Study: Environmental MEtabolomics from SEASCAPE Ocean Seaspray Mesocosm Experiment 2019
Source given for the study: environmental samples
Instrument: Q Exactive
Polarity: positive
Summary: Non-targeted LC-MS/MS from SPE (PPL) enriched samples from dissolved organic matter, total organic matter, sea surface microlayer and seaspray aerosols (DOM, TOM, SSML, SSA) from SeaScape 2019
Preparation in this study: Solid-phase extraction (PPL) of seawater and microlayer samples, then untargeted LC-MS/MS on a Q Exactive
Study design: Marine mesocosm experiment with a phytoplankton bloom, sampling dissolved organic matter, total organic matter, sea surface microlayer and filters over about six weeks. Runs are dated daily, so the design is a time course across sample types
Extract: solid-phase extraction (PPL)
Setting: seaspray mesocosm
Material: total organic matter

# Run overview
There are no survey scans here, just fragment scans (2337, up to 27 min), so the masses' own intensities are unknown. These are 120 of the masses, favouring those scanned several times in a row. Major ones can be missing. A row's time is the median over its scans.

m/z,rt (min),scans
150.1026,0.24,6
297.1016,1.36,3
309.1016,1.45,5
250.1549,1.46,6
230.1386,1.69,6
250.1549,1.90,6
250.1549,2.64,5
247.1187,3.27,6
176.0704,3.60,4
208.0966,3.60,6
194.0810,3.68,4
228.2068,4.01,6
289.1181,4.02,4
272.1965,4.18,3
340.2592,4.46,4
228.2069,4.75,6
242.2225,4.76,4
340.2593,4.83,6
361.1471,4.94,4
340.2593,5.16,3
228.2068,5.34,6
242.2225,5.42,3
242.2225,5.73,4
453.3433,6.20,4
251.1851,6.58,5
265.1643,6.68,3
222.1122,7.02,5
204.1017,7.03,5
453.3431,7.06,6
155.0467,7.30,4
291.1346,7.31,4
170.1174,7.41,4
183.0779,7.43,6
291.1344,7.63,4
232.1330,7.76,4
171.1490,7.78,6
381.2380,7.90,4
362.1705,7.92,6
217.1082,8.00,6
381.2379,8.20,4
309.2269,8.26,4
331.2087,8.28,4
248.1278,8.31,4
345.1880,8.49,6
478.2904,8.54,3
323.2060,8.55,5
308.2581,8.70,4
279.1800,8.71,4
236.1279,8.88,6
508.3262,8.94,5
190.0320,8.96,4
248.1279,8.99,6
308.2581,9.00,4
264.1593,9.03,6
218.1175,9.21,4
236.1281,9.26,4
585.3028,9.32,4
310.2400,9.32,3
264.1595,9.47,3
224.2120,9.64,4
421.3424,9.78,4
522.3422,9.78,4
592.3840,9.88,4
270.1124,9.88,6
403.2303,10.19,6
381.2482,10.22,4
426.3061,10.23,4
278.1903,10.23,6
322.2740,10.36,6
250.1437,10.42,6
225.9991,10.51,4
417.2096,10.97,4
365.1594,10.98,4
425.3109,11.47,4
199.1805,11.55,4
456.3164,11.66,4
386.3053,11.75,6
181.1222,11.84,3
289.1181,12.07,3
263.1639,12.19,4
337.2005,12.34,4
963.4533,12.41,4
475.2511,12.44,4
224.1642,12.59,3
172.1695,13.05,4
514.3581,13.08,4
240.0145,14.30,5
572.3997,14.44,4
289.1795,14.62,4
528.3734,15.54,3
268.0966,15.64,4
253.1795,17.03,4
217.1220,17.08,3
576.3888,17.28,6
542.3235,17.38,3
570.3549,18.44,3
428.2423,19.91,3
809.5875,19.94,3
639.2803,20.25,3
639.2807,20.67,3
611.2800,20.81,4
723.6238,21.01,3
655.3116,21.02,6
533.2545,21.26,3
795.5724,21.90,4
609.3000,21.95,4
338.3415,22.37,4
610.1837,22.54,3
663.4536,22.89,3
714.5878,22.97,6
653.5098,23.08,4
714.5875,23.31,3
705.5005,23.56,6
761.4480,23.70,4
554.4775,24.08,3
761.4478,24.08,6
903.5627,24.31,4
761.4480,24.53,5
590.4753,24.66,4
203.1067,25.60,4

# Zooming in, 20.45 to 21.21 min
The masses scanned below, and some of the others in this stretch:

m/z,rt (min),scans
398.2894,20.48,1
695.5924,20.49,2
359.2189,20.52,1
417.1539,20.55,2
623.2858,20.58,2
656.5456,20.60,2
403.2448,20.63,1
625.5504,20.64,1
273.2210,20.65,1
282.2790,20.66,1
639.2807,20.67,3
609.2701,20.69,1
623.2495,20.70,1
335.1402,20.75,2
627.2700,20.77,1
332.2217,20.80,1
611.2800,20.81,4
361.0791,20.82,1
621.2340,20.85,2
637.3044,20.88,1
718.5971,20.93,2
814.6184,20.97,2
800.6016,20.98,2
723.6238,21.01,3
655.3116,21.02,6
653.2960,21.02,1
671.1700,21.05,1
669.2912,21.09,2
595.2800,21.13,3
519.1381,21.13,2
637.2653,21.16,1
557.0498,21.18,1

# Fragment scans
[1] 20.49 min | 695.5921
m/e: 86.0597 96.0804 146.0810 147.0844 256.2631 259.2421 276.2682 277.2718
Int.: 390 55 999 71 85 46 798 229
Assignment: Fragments with one fitting formula: 146.0810 C6H12NO3+, 96.0804 C6H10N+, 86.0597 C4H8NO+. Ranked ion formulas (unconfirmed): C41H79N2O6+ 0.38. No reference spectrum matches.

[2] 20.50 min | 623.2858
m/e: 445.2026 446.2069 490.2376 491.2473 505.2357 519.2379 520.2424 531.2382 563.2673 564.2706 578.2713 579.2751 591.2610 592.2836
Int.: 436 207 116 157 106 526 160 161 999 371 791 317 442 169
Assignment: Neutral losses: CH4O to 591.2610. Ion C36H39N4O6+, likely [M+H]+ of C36H38N4O6; structure open.

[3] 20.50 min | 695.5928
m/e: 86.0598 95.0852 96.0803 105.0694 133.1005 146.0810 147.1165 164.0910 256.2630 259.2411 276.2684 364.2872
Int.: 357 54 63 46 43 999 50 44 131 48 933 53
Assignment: Fragments with one fitting formula: 147.1165 C11H15+, 146.0810 C6H12NO3+, 96.0803 C6H10N+, 95.0852 C7H11+, 86.0598 C4H8NO+. Ranked ion formulas (unconfirmed): C41H79N2O6+ 0.67. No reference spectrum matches.

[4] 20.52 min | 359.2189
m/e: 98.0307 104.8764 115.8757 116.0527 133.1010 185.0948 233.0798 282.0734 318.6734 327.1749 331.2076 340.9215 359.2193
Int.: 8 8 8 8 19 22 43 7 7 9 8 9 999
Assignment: Ion formula C20H32NaO4+; adduct and structure open. This scan alone may not settle the call.

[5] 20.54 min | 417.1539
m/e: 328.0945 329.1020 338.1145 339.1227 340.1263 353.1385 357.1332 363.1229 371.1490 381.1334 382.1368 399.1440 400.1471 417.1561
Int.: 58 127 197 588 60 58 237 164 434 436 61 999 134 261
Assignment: Ion C22H25O8+, likely [M+H]+ of C22H24O8; structure open. (p = 0.99)

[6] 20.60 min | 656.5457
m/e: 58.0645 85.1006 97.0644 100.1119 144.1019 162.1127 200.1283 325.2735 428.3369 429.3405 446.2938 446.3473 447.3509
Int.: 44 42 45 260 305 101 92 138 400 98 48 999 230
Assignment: Ion C38H74NO7+, likely [M+H]+ of C38H73NO7; structure open. (p = 0.97). Likely class: Glycerolipids.
Ranked candidates for C38H73NO7 [M+H]+: CCCCCCCCCCCCCC(=O)OCC(COCC(C[N+](C)(C)C)C(=O)[O-])OC(=O)CCCCCCCCCCCCC: 0.16; not listed: 0.84

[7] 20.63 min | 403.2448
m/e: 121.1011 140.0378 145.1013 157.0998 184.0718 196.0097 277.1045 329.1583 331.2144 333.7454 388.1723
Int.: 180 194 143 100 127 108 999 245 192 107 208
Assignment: Fragments with one fitting formula: 145.1013 C11H13+, 121.1011 C9H13+. Formula: undetermined. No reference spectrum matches.

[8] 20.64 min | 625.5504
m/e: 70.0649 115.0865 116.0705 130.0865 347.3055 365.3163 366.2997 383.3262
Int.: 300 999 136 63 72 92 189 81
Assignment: Ion C37H73N2O5+, likely [M+H]+ of C37H72N2O5; structure open. (p = 0.97). Likely class: Carboxylic acids and derivatives.
Ranked candidates for C37H72N2O5 [M+H]+: Ornithine-containing lipid, CC(C)CCCCCCCCCCCC(=O)OC(CCCCCCCCCCCC(C)C)CC(=O)NC(CCCN)C(=O)O: 0.13; not listed: 0.87

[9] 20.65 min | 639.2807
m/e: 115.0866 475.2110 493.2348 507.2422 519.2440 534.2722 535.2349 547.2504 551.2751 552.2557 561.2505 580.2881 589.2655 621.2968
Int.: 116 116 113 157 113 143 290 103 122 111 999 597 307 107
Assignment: Tentative composition C36H39N4O7+.

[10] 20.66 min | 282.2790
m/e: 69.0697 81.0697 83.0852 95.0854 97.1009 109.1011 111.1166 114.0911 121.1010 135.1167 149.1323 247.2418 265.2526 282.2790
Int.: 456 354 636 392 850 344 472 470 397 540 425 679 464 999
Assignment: Neutral losses: NH3 to 265.2526, H2O + NH3 to 247.2418. Fragments: 247.2418 C18H31+, 97.1009 C7H13+. Tentatively the lipid FA 18:1 amide (C18H35NO, [M+H]+). (p = 0.52)

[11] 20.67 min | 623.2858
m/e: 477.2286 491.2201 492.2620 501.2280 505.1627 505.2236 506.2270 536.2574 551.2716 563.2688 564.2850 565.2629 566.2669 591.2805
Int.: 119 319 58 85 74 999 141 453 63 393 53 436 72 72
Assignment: Neutral losses: C6H10O4 to 477.2286. Tentative composition C36H39N4O6+. This scan alone may not settle the call. (p = 0.76).
Ranked candidates for C36H38N4O6 [M+H]+: C=Cc1c2[nH]c(c1C)C=C1NC(=C3c4[nH]c(c(C)c4C(=O)C3C(=O)OC)C=c3[nH]c(c(C=O)c3CC)=C2)C(CCC(=O)OC)C1C: 0.10; CC1=C(CCC(=O)O)c2cc3nc(cc4[nH]c(cc5[nH]c(cc1n2)c(C)c5C(C)C=O)c(C)c4C(C)C=O)C(C)=C3CCC(=O)O: 0.04; not listed: 0.86

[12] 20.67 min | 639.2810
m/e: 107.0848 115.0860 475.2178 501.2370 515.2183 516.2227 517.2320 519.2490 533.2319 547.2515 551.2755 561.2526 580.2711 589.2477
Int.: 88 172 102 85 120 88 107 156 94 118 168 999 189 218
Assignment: Tentative composition C36H39N4O7+.

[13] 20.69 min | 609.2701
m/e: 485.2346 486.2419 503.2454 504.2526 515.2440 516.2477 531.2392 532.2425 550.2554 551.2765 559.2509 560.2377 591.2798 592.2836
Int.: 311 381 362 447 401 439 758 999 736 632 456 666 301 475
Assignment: Assigned ions: 532.2425 C30H34N3O6+, 531.2392 C33H31N4O3+, 516.2477 C30H34N3O5+, 504.2526 C34H34NO3+, 486.2419 C34H32NO2+. Ion C35H37N4O6+, likely [M+H]+ of C35H36N4O6; structure open. (p = 0.83) Likely class: Tetrapyrroles and derivatives.

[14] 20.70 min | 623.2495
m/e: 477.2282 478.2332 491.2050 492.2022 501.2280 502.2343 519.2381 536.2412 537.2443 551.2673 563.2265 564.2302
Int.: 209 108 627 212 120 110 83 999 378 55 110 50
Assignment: Tentative composition C35H35N4O7+. (p = 0.54).
Ranked candidates for C35H34N4O7 [M+H]+: C=CC1=C(C)C2=NC1=CC1=NC(=CC3=NC4=C(C5=NC(=C2)C(C)C5CCC(=O)O)C(O)(C(=O)OC)OC(=O)C4=C3C)C(CC)=C1C (in silico): 0.12; not listed: 0.88

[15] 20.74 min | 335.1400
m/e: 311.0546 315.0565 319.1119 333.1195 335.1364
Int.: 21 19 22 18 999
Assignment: Ion formula C18H24O4P+; adduct and structure open. This scan alone may not settle the call.

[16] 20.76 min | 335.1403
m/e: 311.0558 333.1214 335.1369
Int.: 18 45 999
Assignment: Ion formula C18H24O4P+; adduct and structure open. This scan alone may not settle the call.

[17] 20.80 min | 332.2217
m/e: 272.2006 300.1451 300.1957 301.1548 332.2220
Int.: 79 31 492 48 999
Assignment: Ion formula C20H30NO3+; adduct and structure open. (p = 1.00)

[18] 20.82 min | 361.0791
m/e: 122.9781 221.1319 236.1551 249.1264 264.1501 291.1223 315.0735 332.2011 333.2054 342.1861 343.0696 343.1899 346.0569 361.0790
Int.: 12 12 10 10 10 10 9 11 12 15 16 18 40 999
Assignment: Neutral losses: H2O to 343.0696, CH2O2 to 315.0735. Formula: undetermined. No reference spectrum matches.

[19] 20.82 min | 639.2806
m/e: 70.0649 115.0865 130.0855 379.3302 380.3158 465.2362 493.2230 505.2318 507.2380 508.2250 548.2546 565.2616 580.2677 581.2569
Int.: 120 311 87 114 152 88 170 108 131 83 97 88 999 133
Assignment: Neutral losses: C5H8O4 to 507.2380, C6H10O4 to 493.2230. Tentative composition C36H39N4O7+. This scan alone may not settle the call.

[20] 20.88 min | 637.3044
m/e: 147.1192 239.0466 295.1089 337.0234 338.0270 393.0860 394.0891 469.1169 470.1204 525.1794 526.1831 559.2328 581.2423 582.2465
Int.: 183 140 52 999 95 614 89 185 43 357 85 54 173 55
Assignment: Neutral losses: C4H8 to 581.2423. Tentative composition C33H51O8P2+. (p = 0.58).
Ranked candidates for C33H50O8P2 [M+H]+: CC(C)(C)c1ccc(OP2(=O)OCC3(CO2)COP(=O)(Oc2ccc(C(C)(C)C)cc2C(C)(C)C)OC3)c(C(C)(C)C)c1: 0.47; not listed: 0.53

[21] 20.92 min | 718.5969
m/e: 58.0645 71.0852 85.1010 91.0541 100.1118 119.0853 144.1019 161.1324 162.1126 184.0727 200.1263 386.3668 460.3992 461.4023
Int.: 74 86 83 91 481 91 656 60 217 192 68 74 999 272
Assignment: Fragments with one fitting formula: 162.1126 C7H16NO3+, 144.1019 C7H14NO2+, 119.0853 C9H11+, 100.1118 C6H14N+, 91.0541 C7H7+. Formula: undetermined. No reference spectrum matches.

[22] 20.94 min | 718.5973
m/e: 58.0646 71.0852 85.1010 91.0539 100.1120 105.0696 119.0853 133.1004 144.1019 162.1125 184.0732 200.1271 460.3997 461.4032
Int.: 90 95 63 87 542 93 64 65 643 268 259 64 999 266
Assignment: Fragments with one fitting formula: 162.1125 C7H16NO3+, 144.1019 C7H14NO2+, 105.0696 C8H9+, 100.1120 C6H14N+, 71.0852 C5H11+. Formula: undetermined. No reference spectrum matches.

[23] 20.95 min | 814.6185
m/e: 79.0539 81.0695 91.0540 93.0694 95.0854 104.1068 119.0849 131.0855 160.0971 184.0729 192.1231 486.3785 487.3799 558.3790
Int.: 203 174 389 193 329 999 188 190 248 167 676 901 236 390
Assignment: Fragments with one fitting formula: 160.0971 C7H14NO3+, 104.1068 C5H14NO+, 95.0854 C7H11+, 91.0540 C7H7+, 79.0539 C6H7+. Formula: undetermined. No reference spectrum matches.

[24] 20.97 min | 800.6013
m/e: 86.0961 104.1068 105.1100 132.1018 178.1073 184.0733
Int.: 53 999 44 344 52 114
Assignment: Tentative composition C48H82NO8+.

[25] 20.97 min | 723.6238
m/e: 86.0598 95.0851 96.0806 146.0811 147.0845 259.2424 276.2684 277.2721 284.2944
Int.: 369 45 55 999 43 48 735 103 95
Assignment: Fragments with one fitting formula: 146.0811 C6H12NO3+, 96.0806 C6H10N+, 86.0598 C4H8NO+. Ranked ion formulas (unconfirmed): C43H83N2O6+ 0.50. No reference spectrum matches.

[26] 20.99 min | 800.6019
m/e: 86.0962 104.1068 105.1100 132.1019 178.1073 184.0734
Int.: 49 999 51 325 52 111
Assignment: Tentative composition C48H82NO8+.

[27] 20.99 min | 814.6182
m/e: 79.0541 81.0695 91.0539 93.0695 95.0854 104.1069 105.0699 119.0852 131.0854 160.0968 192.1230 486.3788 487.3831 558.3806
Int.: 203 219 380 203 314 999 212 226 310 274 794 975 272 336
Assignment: Fragments with one fitting formula: 160.0968 C7H14NO3+, 131.0854 C10H11+, 104.1069 C5H14NO+, 95.0854 C7H11+, 91.0539 C7H7+. Formula: undetermined. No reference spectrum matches.

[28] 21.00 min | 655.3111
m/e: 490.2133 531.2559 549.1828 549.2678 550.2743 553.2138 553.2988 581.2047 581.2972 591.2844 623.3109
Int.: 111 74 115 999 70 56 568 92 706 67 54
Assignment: Tentative composition C37H43N4O7+. This scan alone may not settle the call.

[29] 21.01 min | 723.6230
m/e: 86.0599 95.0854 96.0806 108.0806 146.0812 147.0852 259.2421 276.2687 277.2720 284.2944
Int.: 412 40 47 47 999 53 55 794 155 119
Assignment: Fragments with one fitting formula: 146.0812 C6H12NO3+, 86.0599 C4H8NO+. Ranked ion formulas (unconfirmed): C43H83N2O6+ 0.35. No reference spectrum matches.

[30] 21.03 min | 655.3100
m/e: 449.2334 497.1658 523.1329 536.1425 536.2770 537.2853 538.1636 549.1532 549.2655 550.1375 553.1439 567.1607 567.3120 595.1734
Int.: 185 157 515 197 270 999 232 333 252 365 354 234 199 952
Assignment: Tentative composition C37H43N4O7+. This scan alone may not settle the call. Some main peaks are unassigned, so the spectrum may be mixed.

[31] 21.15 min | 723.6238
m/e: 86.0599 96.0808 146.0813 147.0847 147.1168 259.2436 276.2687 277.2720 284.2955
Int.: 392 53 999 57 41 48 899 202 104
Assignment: Fragments with one fitting formula: 146.0813 C6H12NO3+, 96.0808 C6H10N+, 86.0599 C4H8NO+. Ranked ion formulas (unconfirmed): C43H83N2O6+ 0.47. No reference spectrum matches.

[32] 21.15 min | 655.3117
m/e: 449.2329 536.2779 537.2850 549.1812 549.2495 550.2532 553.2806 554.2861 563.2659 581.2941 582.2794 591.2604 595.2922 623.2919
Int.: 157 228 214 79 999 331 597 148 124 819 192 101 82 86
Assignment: Tentative composition C37H43N4O7+. This scan alone may not settle the call. (p = 0.79)

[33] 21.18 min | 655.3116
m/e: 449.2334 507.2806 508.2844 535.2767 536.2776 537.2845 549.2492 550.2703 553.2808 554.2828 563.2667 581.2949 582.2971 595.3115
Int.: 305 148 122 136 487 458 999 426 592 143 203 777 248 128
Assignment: Ion C37H43N4O7+, likely [M+H]+ of C37H42N4O7; structure open. (p = 0.89). Likely class: Tetrapyrroles and derivatives. This scan alone may not settle the call.
Ranked candidates for C37H42N4O7 [M+H]+: C=Cc1c2[nH]c(c1C)C=C1NC(=C(C(=O)C(=O)OC)c3[nH]c(c(C)c3C(=O)OC)C=c3[nH]c(c(C)c3CC)=C2)C(CCC(=O)OC)C1C: 0.05; C=Cc1c(C)c2cc3[nH]c(cc4nc(c(CC(=O)OC)c5nc(cc1[nH]2)C(C)=C5C(=O)OC)C(CCC(=O)OC)C4C)c(C)c3CCO: 0.05; not listed: 0.90

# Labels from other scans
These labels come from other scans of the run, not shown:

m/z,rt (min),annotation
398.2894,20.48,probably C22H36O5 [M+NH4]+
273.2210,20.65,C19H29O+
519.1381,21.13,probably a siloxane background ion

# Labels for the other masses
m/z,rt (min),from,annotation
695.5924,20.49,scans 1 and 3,unknown
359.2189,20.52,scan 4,probably C20H32NaO4+
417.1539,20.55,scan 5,probably C22H24O8 [M+H]+
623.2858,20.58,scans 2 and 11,probably C36H38N4O6 [M+H]+
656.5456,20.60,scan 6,probably C38H73NO7 [M+H]+
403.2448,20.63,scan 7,unknown
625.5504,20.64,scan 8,probably C37H72N2O5 [M+H]+
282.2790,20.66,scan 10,"tentatively FA 18:1 amide, C18H35NO [M+H]+, usually a lab contaminant"
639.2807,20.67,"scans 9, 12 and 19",tentatively C36H39N4O7+
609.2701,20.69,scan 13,probably C35H36N4O6 [M+H]+
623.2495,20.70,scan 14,tentatively C35H35N4O7+
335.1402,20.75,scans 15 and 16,probably C18H24O4P+
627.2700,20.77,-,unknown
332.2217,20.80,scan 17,C20H30NO3+
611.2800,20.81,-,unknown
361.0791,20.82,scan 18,unknown
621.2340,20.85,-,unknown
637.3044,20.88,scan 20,tentatively C33H51O8P2+
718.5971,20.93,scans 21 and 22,unknown
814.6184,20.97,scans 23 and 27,unknown
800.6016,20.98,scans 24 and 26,tentatively C48H82NO8+
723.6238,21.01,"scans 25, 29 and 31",unknown
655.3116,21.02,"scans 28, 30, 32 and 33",probably C37H42N4O7 [M+H]+
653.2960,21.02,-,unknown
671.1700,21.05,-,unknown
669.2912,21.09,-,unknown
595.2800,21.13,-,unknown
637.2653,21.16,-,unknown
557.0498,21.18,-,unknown